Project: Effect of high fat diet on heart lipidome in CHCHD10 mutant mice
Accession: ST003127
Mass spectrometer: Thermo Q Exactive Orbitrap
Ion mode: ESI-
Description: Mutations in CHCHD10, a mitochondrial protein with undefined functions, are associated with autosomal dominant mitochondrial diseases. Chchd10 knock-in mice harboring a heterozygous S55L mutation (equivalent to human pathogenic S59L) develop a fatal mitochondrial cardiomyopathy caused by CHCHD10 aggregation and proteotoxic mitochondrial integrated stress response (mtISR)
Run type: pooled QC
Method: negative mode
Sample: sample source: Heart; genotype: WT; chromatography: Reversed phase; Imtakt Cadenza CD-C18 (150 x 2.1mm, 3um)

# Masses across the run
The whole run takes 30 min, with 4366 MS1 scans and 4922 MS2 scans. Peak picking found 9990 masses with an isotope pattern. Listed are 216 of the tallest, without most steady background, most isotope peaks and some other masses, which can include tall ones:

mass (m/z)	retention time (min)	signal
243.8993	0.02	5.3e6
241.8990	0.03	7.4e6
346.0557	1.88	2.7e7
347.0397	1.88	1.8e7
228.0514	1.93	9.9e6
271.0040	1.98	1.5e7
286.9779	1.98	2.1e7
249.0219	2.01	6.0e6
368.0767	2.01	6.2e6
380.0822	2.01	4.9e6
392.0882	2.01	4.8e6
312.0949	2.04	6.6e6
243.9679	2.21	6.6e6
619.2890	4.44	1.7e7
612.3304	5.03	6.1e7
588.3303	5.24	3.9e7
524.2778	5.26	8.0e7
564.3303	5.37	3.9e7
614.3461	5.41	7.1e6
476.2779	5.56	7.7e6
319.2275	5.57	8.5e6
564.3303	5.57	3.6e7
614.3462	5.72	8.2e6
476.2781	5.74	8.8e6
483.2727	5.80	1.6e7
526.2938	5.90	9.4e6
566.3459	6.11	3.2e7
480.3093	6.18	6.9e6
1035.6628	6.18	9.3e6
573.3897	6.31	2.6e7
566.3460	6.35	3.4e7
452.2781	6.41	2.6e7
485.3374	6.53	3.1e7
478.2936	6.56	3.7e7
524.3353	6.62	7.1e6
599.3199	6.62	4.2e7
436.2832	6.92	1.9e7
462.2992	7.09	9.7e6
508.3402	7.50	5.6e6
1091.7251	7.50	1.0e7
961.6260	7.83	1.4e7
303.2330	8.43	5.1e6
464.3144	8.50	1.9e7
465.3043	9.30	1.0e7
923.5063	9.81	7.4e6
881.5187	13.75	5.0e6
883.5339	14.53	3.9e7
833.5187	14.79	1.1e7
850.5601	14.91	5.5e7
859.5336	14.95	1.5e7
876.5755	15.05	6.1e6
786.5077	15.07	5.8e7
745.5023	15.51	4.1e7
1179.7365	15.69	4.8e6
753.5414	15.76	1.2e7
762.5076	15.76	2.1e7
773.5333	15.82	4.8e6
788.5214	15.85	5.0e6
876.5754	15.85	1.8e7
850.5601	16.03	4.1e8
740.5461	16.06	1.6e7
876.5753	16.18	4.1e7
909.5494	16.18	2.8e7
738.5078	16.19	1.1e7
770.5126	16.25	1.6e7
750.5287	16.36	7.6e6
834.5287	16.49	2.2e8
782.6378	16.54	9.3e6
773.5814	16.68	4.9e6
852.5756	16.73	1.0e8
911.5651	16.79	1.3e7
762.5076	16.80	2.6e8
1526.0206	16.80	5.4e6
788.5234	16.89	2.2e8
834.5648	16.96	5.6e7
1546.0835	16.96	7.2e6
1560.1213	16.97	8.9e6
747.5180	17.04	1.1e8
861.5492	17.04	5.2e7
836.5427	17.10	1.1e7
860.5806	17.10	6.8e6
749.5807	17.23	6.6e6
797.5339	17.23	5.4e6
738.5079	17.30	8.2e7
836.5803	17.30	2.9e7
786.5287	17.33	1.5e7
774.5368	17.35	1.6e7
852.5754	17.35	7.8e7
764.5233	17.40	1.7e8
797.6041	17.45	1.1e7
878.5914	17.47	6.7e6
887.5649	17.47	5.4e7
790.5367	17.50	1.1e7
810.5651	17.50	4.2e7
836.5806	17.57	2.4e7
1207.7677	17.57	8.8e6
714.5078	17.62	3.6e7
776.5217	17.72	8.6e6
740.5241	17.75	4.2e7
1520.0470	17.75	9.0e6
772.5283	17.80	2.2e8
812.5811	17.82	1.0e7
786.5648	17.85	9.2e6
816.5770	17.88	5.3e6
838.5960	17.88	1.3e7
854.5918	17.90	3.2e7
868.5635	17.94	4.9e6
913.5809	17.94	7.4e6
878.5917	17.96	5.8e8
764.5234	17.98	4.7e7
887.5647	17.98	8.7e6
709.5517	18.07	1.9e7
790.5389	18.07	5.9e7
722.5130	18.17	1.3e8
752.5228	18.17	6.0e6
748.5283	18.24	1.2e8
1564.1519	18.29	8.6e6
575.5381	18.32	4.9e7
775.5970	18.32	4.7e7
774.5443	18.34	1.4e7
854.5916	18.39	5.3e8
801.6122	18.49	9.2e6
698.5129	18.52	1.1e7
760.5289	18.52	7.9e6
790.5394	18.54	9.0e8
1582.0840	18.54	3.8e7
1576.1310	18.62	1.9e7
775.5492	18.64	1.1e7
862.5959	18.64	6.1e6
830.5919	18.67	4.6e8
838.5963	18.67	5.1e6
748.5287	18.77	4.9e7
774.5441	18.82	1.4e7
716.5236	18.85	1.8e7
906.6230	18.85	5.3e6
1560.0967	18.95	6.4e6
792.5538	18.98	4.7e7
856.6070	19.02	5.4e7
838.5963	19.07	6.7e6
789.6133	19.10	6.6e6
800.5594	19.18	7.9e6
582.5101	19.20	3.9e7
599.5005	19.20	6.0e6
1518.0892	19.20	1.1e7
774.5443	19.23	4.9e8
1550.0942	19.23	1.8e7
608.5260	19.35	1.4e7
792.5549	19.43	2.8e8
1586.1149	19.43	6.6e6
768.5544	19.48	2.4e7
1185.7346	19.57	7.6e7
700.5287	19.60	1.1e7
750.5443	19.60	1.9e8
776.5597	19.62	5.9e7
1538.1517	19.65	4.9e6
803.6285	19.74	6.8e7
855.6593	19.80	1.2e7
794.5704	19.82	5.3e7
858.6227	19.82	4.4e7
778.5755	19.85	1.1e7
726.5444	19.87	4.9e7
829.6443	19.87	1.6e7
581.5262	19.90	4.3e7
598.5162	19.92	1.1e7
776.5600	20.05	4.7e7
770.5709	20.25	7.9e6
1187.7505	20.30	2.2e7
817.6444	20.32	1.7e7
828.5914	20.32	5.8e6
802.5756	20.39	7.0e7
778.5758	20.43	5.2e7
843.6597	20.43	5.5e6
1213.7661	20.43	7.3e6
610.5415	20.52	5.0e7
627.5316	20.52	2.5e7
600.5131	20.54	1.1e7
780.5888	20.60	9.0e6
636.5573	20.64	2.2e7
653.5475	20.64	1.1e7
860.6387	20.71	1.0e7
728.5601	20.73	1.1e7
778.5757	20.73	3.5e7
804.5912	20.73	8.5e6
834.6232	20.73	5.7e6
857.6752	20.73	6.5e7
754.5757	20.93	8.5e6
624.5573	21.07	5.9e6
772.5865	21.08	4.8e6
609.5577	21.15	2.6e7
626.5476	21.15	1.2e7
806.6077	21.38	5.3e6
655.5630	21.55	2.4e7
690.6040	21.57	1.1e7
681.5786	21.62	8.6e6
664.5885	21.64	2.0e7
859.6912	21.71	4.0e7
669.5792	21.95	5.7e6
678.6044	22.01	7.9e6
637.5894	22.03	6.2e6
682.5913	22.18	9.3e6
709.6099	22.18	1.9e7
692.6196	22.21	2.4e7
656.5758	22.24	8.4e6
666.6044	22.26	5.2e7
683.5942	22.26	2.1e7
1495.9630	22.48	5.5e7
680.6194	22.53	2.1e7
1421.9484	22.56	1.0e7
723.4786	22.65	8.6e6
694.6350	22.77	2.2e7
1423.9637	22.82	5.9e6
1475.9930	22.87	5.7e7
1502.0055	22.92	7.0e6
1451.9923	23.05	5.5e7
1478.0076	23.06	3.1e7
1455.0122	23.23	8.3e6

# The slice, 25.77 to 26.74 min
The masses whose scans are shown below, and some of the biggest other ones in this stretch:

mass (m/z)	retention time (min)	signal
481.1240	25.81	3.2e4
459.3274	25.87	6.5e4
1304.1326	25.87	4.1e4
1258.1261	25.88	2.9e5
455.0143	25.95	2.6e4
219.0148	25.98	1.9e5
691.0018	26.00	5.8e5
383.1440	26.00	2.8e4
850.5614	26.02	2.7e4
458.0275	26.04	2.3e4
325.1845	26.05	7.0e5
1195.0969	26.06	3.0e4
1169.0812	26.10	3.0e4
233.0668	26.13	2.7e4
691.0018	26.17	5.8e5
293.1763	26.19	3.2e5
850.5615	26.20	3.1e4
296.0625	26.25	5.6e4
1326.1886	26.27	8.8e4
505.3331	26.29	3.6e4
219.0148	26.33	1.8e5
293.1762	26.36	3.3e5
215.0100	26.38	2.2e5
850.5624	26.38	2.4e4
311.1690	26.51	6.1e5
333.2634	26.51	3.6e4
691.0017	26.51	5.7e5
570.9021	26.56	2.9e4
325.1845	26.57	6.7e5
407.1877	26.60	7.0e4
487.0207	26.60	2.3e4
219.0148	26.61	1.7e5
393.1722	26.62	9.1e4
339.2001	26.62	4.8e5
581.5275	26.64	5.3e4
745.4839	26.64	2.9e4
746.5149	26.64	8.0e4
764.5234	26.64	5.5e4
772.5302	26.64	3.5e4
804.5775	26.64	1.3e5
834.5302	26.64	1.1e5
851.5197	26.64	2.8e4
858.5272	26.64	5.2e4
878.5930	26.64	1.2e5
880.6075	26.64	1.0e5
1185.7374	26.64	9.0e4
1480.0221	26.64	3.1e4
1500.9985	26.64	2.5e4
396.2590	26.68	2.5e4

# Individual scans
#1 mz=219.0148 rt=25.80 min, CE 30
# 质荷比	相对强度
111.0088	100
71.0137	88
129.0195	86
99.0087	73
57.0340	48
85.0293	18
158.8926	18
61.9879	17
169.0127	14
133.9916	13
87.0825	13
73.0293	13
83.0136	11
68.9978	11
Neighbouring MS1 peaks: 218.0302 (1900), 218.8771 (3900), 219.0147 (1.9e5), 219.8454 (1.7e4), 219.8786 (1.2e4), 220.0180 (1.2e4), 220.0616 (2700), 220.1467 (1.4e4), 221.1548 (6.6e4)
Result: The ion is C7H7O8-. Estimated probability 0.99.
Peak formulas, by exact mass:
- 57.0340: C3H5O-
- 68.9978: C3HO2-
- 71.0137: C3H3O2-
- 73.0293: C3H5O2-
- 83.0136: C4H3O2-
- 85.0293: C4H5O2-
- 99.0087: C4H3O3-
- 111.0088: C5H3O3-
- 129.0195: C5H5O4- loss of C2H2O4

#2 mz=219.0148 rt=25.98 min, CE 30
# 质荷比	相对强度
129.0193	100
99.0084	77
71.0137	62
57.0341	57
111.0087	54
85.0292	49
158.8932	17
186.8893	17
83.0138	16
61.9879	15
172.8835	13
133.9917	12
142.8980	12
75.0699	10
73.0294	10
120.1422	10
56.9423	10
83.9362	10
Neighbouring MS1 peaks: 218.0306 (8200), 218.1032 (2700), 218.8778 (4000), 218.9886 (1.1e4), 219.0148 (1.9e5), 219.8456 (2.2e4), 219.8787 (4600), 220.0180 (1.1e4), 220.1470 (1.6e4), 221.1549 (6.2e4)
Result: The ion is C7H7O8-. Estimated probability 0.99.
Peak formulas, by exact mass:
- 57.0341: C3H5O-
- 71.0137: C3H3O2-
- 73.0294: C3H5O2-
- 83.0138: C4H3O2-
- 85.0292: C4H5O2-
- 99.0084: C4H3O3-
- 111.0087: C5H3O3-
- 129.0193: C5H5O4- loss of C2H2O4

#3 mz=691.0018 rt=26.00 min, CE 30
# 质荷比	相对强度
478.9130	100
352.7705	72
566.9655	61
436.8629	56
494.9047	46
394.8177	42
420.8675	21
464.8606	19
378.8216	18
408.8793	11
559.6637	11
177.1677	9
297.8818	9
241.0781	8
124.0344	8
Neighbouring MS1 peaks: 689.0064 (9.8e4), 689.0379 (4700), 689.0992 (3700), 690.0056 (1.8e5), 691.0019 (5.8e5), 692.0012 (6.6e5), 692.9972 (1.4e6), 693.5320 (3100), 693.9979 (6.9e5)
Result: Reads as inorganic or metal-containing ion. Estimated probability 0.80.

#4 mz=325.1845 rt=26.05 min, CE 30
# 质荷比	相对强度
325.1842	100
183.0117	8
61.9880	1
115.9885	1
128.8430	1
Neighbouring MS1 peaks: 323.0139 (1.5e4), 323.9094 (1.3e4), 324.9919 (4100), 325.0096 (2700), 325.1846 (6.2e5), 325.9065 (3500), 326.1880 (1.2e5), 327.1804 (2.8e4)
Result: Ion formula probably C18H29O3S-. Estimated probability 0.54.
Peak formulas, by exact mass:
- 183.0117: C8H7O3S-
- 325.1842: C18H29O3S- (precursor)

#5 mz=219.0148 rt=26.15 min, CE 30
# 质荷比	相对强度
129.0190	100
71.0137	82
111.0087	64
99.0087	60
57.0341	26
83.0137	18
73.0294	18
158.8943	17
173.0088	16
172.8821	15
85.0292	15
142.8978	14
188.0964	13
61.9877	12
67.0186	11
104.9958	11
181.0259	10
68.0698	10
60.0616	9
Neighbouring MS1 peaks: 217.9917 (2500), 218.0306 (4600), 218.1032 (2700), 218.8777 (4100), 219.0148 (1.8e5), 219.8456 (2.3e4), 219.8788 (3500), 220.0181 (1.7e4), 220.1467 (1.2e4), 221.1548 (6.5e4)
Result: The ion is C7H7O8-. Estimated probability 0.99.
Peak formulas, by exact mass:
- 57.0341: C3H5O-
- 67.0186: C4H3O-
- 71.0137: C3H3O2-
- 73.0294: C3H5O2-
- 83.0137: C4H3O2-
- 85.0292: C4H5O2-
- 99.0087: C4H3O3-
- 111.0087: C5H3O3-
- 129.0190: C5H5O4- loss of C2H2O4
- 173.0088: C6H5O6- loss of CH2O2

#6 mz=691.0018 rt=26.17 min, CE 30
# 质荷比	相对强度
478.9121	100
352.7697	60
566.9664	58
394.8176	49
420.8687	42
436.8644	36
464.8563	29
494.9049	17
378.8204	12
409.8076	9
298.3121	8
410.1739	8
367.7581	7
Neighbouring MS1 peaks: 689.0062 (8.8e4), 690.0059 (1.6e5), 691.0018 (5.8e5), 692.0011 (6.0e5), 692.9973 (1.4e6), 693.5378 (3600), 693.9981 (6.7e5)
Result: Reads as inorganic or metal-containing ion. Estimated probability 0.80.

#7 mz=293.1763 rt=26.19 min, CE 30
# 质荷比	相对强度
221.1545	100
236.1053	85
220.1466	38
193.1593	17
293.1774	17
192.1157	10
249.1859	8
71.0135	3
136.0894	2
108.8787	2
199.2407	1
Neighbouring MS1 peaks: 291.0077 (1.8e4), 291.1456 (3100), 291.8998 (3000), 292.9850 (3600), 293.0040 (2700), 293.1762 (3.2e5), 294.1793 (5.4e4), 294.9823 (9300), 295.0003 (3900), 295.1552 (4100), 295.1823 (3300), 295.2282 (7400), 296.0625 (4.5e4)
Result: [M-H]- of C17H26O4; probably CC(C)(C)C1=CC(O)(CCC(=O)O)C=C(C(C)(C)C)C1=O or a near isomer. Estimated probability 0.82.
Chance of each structure for C17H26O4 [M-H]-:
- CC(C)(C)C1=CC(O)(CCC(=O)O)C=C(C(C)(C)C)C1=O, p=0.46
- none of these, p=0.54
Peak formulas, by exact mass:
- 193.1593: C13H21O-
- 220.1466: C14H20O2-•
- 221.1545: C14H21O2- loss of C3H4O2
- 236.1053: C13H16O4-•
- 249.1859: C16H25O2- loss of CO2
- 293.1774: C17H25O4- (precursor)

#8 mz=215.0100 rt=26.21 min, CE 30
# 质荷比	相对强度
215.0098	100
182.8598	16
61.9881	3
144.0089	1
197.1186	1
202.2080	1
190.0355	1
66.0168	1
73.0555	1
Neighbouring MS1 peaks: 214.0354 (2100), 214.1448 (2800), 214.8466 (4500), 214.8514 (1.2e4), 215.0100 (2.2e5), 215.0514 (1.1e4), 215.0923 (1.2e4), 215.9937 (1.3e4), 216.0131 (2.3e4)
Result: Reads as inorganic or metal-containing ion. Estimated probability 0.80.

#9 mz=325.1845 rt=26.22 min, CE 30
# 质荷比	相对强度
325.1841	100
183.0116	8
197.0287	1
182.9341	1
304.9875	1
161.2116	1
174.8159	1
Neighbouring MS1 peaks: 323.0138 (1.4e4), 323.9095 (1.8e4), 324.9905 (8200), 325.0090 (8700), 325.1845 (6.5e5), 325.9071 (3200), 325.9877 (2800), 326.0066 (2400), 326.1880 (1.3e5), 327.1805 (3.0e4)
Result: Likely formula C18H30O3S ([M-H]-, ion C18H29O3S-). Estimated probability 0.97.
Chance of each structure for C18H30O3S [M-H]-:
- 4-dodecan-3-ylbenzenesulfonic acid, CCCCCCCCCC(CC)c1ccc(S(=O)(=O)O)cc1, p=0.08
- 4-dodecan-6-ylbenzenesulfonic acid, CCCCCCC(CCCCC)c1ccc(S(=O)(=O)O)cc1, p=0.08
- 4-dodecan-2-ylbenzenesulfonic acid, CCCCCCCCCCC(C)c1ccc(S(=O)(=O)O)cc1, p=0.06
- Dodecylbenzenesulfonic acid, CCCCCCCCCCCCc1ccc(S(=O)(=O)O)cc1, p=0.05
- none of these, p=0.73
Peak formulas, by exact mass:
- 183.0116: C8H7O3S-
- 197.0287: C9H9O3S-
- 325.1841: C18H29O3S- (precursor)

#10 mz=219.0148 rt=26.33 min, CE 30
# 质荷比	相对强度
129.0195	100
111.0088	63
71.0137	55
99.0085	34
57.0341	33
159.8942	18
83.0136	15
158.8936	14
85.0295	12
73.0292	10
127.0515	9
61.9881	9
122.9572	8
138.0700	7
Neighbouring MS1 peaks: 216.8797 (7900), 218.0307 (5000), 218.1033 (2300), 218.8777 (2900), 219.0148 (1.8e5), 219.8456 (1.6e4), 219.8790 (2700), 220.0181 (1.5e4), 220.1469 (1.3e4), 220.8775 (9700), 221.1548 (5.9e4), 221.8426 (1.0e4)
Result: The ion is C7H7O8-. Estimated probability 0.99.
Peak formulas, by exact mass:
- 57.0341: C3H5O-
- 71.0137: C3H3O2-
- 73.0292: C3H5O2-
- 83.0136: C4H3O2-
- 85.0295: C4H5O2-
- 99.0085: C4H3O3-
- 111.0088: C5H3O3-
- 129.0195: C5H5O4- loss of C2H2O4

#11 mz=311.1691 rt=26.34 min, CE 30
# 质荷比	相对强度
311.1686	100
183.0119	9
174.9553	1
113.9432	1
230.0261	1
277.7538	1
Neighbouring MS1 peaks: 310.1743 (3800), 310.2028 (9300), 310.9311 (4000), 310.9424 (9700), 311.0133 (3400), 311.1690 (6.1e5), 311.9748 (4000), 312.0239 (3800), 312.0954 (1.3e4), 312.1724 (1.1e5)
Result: Ion formula probably C17H27O3S-. A better scan would help confirm this. Estimated probability 0.73.
Chance of each structure for C17H28O3S [M-H]-:
- 4-undecan-3-ylbenzenesulfonic acid, CCCCCCCCC(CC)c1ccc(S(=O)(=O)O)cc1, p=0.21
- C11-LAS, CCCCCCC(CCCC)c1ccc(S(=O)(=O)O)cc1, p=0.07
- 4-undecylbenzenesulfonic acid, CCCCCCCCCCCc1ccc(S(=O)(=O)O)cc1, p=0.03
- none of these, p=0.69
Peak formulas, by exact mass:
- 183.0119: C8H7O3S-
- 311.1686: C17H27O3S- (precursor)

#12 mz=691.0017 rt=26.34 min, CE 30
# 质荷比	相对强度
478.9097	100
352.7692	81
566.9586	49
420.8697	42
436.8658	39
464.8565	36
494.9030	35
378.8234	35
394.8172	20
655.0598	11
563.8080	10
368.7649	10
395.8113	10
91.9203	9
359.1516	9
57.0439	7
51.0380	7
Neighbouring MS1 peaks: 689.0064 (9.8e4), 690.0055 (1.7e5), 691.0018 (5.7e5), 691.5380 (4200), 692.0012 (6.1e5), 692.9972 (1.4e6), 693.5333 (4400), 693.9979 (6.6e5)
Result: Reads as inorganic or metal-containing ion. Estimated probability 0.80.

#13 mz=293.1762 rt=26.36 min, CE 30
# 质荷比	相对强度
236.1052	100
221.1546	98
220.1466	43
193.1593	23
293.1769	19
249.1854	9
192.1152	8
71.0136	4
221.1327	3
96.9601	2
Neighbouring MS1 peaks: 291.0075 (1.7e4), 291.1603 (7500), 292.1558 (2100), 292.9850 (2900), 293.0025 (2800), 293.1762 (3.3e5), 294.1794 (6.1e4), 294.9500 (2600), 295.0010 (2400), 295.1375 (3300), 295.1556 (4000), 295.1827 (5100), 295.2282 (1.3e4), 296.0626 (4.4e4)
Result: [M-H]- of C17H26O4; probably CC(C)(C)C1=CC(O)(CCC(=O)O)C=C(C(C)(C)C)C1=O or a near isomer. Estimated probability 0.82.
Chance of each structure for C17H26O4 [M-H]-:
- CC(C)(C)C1=CC(O)(CCC(=O)O)C=C(C(C)(C)C)C1=O, p=0.46
- none of these, p=0.54
Peak formulas, by exact mass:
- 71.0136: C3H3O2-
- 193.1593: C13H21O-
- 220.1466: C14H20O2-•
- 221.1546: C14H21O2- loss of C3H4O2
- 236.1052: C13H16O4-•
- 249.1854: C16H25O2- loss of CO2
- 293.1769: C17H25O4- (precursor)

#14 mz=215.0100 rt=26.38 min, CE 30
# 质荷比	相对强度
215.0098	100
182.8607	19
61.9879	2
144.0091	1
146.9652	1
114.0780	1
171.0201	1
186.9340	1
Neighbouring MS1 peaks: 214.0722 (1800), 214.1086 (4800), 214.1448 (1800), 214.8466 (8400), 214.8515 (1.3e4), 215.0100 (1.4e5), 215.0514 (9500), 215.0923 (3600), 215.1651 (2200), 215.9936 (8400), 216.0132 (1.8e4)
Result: Reads as inorganic or metal-containing ion. Estimated probability 0.80.

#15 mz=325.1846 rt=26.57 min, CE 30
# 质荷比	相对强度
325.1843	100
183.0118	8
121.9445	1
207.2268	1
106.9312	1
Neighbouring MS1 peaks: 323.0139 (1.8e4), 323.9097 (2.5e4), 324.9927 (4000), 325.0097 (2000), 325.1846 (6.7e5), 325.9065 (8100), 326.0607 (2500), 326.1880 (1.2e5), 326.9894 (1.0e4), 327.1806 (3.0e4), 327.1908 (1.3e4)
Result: Ion formula probably C18H29O3S-. Estimated probability 0.55.
Peak formulas, by exact mass:
- 183.0118: C8H7O3S-
- 325.1843: C18H29O3S- (precursor)

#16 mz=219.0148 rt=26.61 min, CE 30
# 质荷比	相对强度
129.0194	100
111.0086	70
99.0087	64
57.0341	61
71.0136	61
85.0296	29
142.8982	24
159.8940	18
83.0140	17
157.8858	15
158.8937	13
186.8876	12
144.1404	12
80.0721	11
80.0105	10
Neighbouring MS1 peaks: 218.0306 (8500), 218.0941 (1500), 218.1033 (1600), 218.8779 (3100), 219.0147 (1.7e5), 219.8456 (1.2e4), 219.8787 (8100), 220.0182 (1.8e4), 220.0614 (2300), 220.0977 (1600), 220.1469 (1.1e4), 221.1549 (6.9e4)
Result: The ion is C7H7O8-. Estimated probability 0.99.
Peak formulas, by exact mass:
- 57.0341: C3H5O-
- 71.0136: C3H3O2-
- 83.0140: C4H3O2-
- 85.0296: C4H5O2-
- 99.0087: C4H3O3-
- 111.0086: C5H3O3-
- 129.0194: C5H5O4- loss of C2H2O4

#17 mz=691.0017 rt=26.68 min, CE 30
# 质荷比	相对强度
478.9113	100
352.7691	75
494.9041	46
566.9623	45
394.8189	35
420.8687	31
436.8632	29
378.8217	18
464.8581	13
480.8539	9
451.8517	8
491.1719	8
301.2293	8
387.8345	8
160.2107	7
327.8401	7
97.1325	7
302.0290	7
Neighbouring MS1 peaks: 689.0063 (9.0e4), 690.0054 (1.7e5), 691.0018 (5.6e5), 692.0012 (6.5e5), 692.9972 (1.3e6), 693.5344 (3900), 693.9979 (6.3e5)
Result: Reads as inorganic or metal-containing ion. Estimated probability 0.80.

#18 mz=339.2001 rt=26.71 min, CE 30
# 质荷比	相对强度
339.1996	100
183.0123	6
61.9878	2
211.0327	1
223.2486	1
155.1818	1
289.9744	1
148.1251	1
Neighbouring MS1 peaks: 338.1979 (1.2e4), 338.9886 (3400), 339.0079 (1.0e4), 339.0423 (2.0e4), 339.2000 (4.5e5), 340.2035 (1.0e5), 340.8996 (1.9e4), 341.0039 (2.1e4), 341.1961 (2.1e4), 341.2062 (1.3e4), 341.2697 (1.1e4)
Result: Candidate ion formulas, none certain: C19H31O3S- 0.26. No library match.

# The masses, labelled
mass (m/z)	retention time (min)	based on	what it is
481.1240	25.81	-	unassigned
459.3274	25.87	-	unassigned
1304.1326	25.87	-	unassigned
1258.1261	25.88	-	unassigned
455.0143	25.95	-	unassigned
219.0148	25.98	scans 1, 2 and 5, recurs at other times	C7H7O8- (perhaps background, or a peak's tail)
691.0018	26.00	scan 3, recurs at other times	probably an inorganic or metal-containing ion (perhaps background, or a peak's tail)
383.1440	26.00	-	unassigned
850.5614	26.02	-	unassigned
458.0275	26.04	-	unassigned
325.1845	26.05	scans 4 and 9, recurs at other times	probably C18H30O3S [M-H]- (perhaps background, or a peak's tail)
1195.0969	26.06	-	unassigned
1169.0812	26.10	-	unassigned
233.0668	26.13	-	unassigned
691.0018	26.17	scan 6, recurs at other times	probably an inorganic or metal-containing ion (perhaps background, or a peak's tail)
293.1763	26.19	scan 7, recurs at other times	likely CC(C)(C)C1=CC(O)(CCC(=O)O)C=C(C(C)(C)C)C1=O or an isomer, C17H26O4 [M-H]-, usually a lab contaminant (perhaps background, or a peak's tail)
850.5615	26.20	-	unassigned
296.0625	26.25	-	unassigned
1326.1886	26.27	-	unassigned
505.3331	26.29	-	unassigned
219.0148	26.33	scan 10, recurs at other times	C7H7O8- (perhaps background, or a peak's tail)
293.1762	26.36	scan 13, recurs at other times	likely CC(C)(C)C1=CC(O)(CCC(=O)O)C=C(C(C)(C)C)C1=O or an isomer, C17H26O4 [M-H]-, usually a lab contaminant (perhaps background, or a peak's tail)
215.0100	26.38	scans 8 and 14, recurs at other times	probably an inorganic or metal-containing ion (perhaps background, or a peak's tail)
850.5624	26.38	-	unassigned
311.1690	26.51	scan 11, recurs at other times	tentatively C17H27O3S- (perhaps background, or a peak's tail)
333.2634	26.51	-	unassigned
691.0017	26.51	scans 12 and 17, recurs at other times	probably an inorganic or metal-containing ion (perhaps background, or a peak's tail)
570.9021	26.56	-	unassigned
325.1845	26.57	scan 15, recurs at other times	tentatively C18H29O3S- (perhaps background, or a peak's tail)
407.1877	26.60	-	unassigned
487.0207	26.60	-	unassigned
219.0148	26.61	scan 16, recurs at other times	C7H7O8- (perhaps background, or a peak's tail)
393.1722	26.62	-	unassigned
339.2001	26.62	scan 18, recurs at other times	unassigned (perhaps background, or a peak's tail)
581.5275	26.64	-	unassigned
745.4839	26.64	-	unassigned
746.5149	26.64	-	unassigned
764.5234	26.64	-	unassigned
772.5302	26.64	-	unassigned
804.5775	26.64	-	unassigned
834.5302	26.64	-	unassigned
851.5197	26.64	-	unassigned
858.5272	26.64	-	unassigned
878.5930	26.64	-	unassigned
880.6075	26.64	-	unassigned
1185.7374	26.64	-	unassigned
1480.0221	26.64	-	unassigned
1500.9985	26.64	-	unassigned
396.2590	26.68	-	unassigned